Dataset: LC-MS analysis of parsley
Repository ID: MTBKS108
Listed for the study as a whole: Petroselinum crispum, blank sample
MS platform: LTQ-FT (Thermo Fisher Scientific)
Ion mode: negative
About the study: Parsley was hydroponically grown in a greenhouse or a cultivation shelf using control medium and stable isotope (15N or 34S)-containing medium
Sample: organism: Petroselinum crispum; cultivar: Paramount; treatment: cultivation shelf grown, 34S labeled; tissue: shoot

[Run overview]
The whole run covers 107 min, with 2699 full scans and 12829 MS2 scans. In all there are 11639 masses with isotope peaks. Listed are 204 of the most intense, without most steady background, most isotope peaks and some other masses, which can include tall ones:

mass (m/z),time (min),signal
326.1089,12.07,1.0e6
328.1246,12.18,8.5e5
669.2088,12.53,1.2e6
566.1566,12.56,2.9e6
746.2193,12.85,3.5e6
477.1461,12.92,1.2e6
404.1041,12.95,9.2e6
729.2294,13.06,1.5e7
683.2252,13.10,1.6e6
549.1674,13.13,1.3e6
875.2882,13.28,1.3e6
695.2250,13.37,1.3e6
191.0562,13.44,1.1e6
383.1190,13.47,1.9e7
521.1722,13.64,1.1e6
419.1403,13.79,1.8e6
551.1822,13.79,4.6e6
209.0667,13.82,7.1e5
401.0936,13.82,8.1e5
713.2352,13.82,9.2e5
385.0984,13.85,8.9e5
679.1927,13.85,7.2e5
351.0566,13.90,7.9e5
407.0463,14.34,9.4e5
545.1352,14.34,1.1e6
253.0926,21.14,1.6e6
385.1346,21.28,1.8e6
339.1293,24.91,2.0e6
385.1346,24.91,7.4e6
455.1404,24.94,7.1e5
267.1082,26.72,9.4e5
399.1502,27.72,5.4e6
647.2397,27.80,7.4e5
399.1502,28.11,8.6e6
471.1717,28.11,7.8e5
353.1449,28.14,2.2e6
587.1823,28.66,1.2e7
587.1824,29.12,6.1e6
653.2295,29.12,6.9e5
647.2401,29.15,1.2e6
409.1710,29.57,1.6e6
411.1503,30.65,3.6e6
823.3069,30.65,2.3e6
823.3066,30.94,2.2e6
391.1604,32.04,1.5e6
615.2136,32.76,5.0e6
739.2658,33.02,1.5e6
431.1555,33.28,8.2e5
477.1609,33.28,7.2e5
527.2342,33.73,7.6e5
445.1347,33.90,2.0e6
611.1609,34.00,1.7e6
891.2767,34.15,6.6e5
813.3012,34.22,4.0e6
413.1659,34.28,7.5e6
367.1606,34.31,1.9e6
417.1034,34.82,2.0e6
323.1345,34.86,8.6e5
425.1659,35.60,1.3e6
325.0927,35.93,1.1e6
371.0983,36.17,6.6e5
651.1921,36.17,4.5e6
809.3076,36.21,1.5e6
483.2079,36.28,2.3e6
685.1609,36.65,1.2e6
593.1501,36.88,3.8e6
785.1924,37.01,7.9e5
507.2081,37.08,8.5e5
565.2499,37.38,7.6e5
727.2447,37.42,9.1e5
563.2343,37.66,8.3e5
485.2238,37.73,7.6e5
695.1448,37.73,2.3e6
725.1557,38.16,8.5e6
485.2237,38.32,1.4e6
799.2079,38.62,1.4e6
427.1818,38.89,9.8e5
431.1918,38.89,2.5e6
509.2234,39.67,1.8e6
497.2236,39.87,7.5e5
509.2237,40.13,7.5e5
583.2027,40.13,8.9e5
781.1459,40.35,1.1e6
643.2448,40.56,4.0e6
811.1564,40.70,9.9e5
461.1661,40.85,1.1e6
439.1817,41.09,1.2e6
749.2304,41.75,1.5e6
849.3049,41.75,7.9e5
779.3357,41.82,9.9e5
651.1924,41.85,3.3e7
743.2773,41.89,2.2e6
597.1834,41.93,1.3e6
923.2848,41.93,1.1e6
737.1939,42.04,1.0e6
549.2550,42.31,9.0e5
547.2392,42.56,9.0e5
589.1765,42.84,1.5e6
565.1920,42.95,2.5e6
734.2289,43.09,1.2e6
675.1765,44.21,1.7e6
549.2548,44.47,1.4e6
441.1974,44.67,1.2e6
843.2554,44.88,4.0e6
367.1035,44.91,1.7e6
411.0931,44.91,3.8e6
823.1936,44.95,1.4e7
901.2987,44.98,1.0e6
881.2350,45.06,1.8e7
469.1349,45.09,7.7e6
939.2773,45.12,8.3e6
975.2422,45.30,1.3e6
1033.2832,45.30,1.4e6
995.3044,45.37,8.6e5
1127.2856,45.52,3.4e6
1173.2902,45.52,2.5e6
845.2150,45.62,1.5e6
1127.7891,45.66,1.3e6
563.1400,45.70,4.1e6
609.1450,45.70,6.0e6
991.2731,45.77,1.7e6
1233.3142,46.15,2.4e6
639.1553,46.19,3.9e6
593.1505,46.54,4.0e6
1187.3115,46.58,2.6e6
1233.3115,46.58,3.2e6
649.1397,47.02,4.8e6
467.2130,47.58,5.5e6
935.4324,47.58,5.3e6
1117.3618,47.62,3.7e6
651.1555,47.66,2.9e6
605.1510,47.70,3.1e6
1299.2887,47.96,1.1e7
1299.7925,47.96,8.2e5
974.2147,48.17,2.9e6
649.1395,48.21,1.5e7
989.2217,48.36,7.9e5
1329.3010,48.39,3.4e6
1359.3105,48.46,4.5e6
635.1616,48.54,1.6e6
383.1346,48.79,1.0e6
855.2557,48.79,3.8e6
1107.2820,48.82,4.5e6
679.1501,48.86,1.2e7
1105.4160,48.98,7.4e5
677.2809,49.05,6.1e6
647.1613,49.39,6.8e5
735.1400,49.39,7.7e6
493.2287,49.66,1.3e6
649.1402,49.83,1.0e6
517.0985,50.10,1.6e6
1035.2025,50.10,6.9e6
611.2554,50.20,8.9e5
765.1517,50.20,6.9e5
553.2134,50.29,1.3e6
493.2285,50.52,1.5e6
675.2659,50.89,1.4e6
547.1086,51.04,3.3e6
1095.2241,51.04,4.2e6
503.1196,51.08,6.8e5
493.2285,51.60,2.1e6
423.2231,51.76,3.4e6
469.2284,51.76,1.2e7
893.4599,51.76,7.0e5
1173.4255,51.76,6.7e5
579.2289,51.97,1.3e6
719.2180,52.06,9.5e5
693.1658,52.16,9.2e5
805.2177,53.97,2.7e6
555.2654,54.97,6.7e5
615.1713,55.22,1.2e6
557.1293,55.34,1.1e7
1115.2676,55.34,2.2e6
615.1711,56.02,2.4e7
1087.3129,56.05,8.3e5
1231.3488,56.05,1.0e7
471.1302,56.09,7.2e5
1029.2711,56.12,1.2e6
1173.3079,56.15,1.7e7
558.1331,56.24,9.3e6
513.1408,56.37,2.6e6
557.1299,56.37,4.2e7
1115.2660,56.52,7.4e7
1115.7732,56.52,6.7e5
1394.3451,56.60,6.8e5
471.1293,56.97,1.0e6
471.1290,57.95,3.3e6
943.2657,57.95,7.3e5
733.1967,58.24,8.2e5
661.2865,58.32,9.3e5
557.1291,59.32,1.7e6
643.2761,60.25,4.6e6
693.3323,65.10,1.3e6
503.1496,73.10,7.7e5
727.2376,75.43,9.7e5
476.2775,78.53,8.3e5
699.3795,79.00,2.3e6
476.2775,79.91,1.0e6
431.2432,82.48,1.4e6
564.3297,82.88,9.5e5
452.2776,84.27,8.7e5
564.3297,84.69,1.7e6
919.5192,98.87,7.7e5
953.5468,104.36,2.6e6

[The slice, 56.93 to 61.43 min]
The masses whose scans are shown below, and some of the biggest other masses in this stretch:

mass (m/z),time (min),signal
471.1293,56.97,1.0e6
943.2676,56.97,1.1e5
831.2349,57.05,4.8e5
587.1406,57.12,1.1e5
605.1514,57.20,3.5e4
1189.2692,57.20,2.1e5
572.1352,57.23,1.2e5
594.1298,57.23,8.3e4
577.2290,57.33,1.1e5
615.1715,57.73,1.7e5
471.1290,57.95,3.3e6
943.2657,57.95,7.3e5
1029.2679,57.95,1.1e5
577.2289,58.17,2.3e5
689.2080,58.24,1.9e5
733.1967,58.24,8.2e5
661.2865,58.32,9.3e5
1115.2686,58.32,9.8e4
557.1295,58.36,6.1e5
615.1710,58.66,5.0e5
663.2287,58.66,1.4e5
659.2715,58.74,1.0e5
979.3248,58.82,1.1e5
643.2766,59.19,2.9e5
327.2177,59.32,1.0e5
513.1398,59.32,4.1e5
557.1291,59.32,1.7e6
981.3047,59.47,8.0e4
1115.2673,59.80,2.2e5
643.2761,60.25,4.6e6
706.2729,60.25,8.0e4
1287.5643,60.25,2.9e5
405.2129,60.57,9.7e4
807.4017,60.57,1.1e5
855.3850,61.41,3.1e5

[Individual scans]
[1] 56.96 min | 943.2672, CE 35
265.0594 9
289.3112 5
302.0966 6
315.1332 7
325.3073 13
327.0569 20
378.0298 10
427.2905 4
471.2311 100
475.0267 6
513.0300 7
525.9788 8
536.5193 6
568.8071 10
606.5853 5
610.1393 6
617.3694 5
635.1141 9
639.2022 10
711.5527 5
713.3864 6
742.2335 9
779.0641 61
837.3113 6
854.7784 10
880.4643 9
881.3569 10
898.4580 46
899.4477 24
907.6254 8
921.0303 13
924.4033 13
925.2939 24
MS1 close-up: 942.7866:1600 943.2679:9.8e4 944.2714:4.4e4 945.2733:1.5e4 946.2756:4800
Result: Ion formula probably C48H47O20-. This scan alone may not settle the call. Some main peaks are unassigned, so the spectrum may be mixed.

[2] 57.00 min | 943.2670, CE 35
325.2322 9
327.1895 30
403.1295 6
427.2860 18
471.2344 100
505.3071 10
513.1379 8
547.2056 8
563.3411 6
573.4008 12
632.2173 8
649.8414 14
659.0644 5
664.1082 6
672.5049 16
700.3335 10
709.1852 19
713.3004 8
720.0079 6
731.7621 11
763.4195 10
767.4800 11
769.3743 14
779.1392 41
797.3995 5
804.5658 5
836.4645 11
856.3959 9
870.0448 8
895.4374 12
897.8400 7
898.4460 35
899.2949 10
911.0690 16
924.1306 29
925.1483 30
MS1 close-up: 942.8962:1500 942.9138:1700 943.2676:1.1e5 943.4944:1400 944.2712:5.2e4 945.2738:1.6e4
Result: Ion formula probably C48H47O20-. This scan alone may not settle the call. Some main peaks are unassigned, so the spectrum may be mixed.

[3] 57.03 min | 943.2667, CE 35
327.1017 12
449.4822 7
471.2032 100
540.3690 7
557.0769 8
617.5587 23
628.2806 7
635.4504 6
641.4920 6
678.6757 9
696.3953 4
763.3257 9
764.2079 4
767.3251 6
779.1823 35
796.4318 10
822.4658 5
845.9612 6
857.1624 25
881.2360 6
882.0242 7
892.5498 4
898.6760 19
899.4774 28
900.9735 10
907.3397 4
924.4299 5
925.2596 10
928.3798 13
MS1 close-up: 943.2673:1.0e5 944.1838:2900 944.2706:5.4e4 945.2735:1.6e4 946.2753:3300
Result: Precursor loses H2O to 925.2596. Assigned ions: 925.2596 C48H45O19-, 779.1823 C38H35O18-, 557.0769 C22H21O17-, 471.2032 C26H31O8-, 327.1017 C22H15O3-. Ion formula probably C48H47O20-.

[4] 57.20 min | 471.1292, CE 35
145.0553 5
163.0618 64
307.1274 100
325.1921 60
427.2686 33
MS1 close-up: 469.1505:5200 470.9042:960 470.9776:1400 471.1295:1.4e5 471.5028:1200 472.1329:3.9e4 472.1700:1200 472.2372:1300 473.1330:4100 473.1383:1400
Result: Ion formula C24H23O10-; adduct and structure open. This scan alone may not settle the call. Some main peaks are unassigned, so the spectrum may be mixed.

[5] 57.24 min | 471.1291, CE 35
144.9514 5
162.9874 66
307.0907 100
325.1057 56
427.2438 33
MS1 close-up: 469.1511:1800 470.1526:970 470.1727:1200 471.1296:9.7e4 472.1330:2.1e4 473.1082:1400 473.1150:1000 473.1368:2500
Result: Ion formula C24H23O10-; adduct and structure open. This scan alone may not settle the call. Some main peaks are unassigned, so the spectrum may be mixed.

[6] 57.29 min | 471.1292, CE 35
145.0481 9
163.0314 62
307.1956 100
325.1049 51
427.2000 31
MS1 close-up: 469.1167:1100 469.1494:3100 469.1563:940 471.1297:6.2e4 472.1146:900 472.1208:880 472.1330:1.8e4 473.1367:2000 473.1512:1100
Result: Ion formula C24H23O10-; adduct and structure open. This scan alone may not settle the call. Some main peaks are unassigned, so the spectrum may be mixed.

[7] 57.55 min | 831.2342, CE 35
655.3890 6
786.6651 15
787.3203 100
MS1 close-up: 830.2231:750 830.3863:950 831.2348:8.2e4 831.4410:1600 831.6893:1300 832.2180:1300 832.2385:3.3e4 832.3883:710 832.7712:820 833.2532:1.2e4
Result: Ion formula probably C39H43O20-. This scan alone may not settle the call. Some main peaks are unassigned, so the spectrum may be mixed.

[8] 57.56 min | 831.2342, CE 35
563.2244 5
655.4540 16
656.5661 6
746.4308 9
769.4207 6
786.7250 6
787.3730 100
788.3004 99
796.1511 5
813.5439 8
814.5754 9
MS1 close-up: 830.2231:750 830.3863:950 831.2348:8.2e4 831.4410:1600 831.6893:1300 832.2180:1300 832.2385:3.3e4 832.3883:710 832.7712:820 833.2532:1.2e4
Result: Ion formula probably C39H43O20-. This scan alone may not settle the call. Some main peaks are unassigned, so the spectrum may be mixed.

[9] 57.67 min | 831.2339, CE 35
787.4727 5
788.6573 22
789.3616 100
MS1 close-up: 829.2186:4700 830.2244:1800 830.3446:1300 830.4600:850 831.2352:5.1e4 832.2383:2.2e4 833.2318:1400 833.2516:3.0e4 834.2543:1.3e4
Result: Ion formula probably C39H43O20-. This scan alone may not settle the call. Some main peaks are unassigned, so the spectrum may be mixed.

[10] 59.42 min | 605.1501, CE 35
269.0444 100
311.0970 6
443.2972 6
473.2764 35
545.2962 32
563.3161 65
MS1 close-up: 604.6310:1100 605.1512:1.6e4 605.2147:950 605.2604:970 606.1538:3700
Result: Ion formula C28H29O15-; adduct and structure open. This scan alone may not settle the call. Some main peaks are unassigned, so the spectrum may be mixed.

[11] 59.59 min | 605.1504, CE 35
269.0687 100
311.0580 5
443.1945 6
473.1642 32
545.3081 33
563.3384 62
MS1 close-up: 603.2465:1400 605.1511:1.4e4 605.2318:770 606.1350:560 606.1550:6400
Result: Ion formula probably C28H29O15-. This scan alone may not settle the call. Some main peaks are unassigned, so the spectrum may be mixed.

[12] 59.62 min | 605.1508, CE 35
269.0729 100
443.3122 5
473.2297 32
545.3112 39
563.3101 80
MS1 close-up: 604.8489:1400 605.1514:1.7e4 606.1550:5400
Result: Ion formula probably C28H29O15-. This scan alone may not settle the call. Some main peaks are unassigned, so the spectrum may be mixed.

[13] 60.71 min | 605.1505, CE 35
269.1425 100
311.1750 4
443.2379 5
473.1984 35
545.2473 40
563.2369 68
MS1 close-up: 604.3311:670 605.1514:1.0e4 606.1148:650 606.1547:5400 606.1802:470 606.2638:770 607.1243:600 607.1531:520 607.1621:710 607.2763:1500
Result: Ion formula C28H29O15-; adduct and structure open. This scan alone may not settle the call. Some main peaks are unassigned, so the spectrum may be mixed.

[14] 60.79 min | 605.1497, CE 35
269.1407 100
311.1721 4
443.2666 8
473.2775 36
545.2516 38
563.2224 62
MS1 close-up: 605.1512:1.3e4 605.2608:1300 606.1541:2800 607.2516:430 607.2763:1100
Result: Ion formula C28H29O15-; adduct and structure open. This scan alone may not settle the call. Some main peaks are unassigned, so the spectrum may be mixed.

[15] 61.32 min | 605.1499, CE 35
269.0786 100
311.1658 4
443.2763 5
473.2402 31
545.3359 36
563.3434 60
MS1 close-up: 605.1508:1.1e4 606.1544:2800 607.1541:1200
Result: Ion formula probably C28H29O15-. This scan alone may not settle the call. Some main peaks are unassigned, so the spectrum may be mixed.

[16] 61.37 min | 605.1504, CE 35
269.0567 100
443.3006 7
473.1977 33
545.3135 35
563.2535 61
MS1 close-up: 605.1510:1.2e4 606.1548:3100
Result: Ion formula probably C28H29O15-. This scan alone may not settle the call. Some main peaks are unassigned, so the spectrum may be mixed.

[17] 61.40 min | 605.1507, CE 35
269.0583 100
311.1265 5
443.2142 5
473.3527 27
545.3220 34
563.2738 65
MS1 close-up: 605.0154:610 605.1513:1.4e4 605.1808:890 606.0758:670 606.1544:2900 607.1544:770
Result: Ion formula C28H29O15-; adduct and structure open. This scan alone may not settle the call. Some main peaks are unassigned, so the spectrum may be mixed.

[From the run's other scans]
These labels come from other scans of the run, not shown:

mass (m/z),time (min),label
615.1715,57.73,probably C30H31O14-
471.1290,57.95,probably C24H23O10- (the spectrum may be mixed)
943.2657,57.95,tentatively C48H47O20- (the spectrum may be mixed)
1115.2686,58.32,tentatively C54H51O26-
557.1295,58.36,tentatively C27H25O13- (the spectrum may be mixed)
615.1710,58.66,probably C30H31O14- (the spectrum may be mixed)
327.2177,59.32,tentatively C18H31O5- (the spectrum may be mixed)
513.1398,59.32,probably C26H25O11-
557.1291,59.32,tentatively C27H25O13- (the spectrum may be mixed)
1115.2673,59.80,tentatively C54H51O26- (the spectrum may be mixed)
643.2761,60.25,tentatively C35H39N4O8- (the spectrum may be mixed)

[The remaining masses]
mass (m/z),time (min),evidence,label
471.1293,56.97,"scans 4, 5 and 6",probably C24H23O10- (the spectrum may be mixed)
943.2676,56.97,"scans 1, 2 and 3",tentatively C48H47O20- (the spectrum may be mixed)
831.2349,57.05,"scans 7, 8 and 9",tentatively C39H43O20- (the spectrum may be mixed)
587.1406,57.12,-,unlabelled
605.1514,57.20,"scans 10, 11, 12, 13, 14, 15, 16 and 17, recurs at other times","probably C28H29O15- (the spectrum may be mixed) (perhaps background, or a peak's tail)"
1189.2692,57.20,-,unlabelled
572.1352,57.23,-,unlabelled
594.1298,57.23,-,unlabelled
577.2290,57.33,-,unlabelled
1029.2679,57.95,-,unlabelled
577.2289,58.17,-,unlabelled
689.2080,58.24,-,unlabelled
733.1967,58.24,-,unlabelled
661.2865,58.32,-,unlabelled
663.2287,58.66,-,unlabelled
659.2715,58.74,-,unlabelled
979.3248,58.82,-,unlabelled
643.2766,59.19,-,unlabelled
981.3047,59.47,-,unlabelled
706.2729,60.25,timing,probably [M+NO3]- of the molecule that gives 643.2761 (tentatively C35H40N4O8)
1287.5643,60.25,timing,probably [2M-H]- of the molecule that gives 643.2761 (tentatively C35H40N4O8)
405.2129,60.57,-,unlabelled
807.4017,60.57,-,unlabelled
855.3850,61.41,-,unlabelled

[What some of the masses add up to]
- At 60.25 min, 3 masses probably come from one molecule, C35H40N4O8: 643.2761 [M-H]-, 706.2729 [M+NO3]- and 1287.5643 [2M-H]-.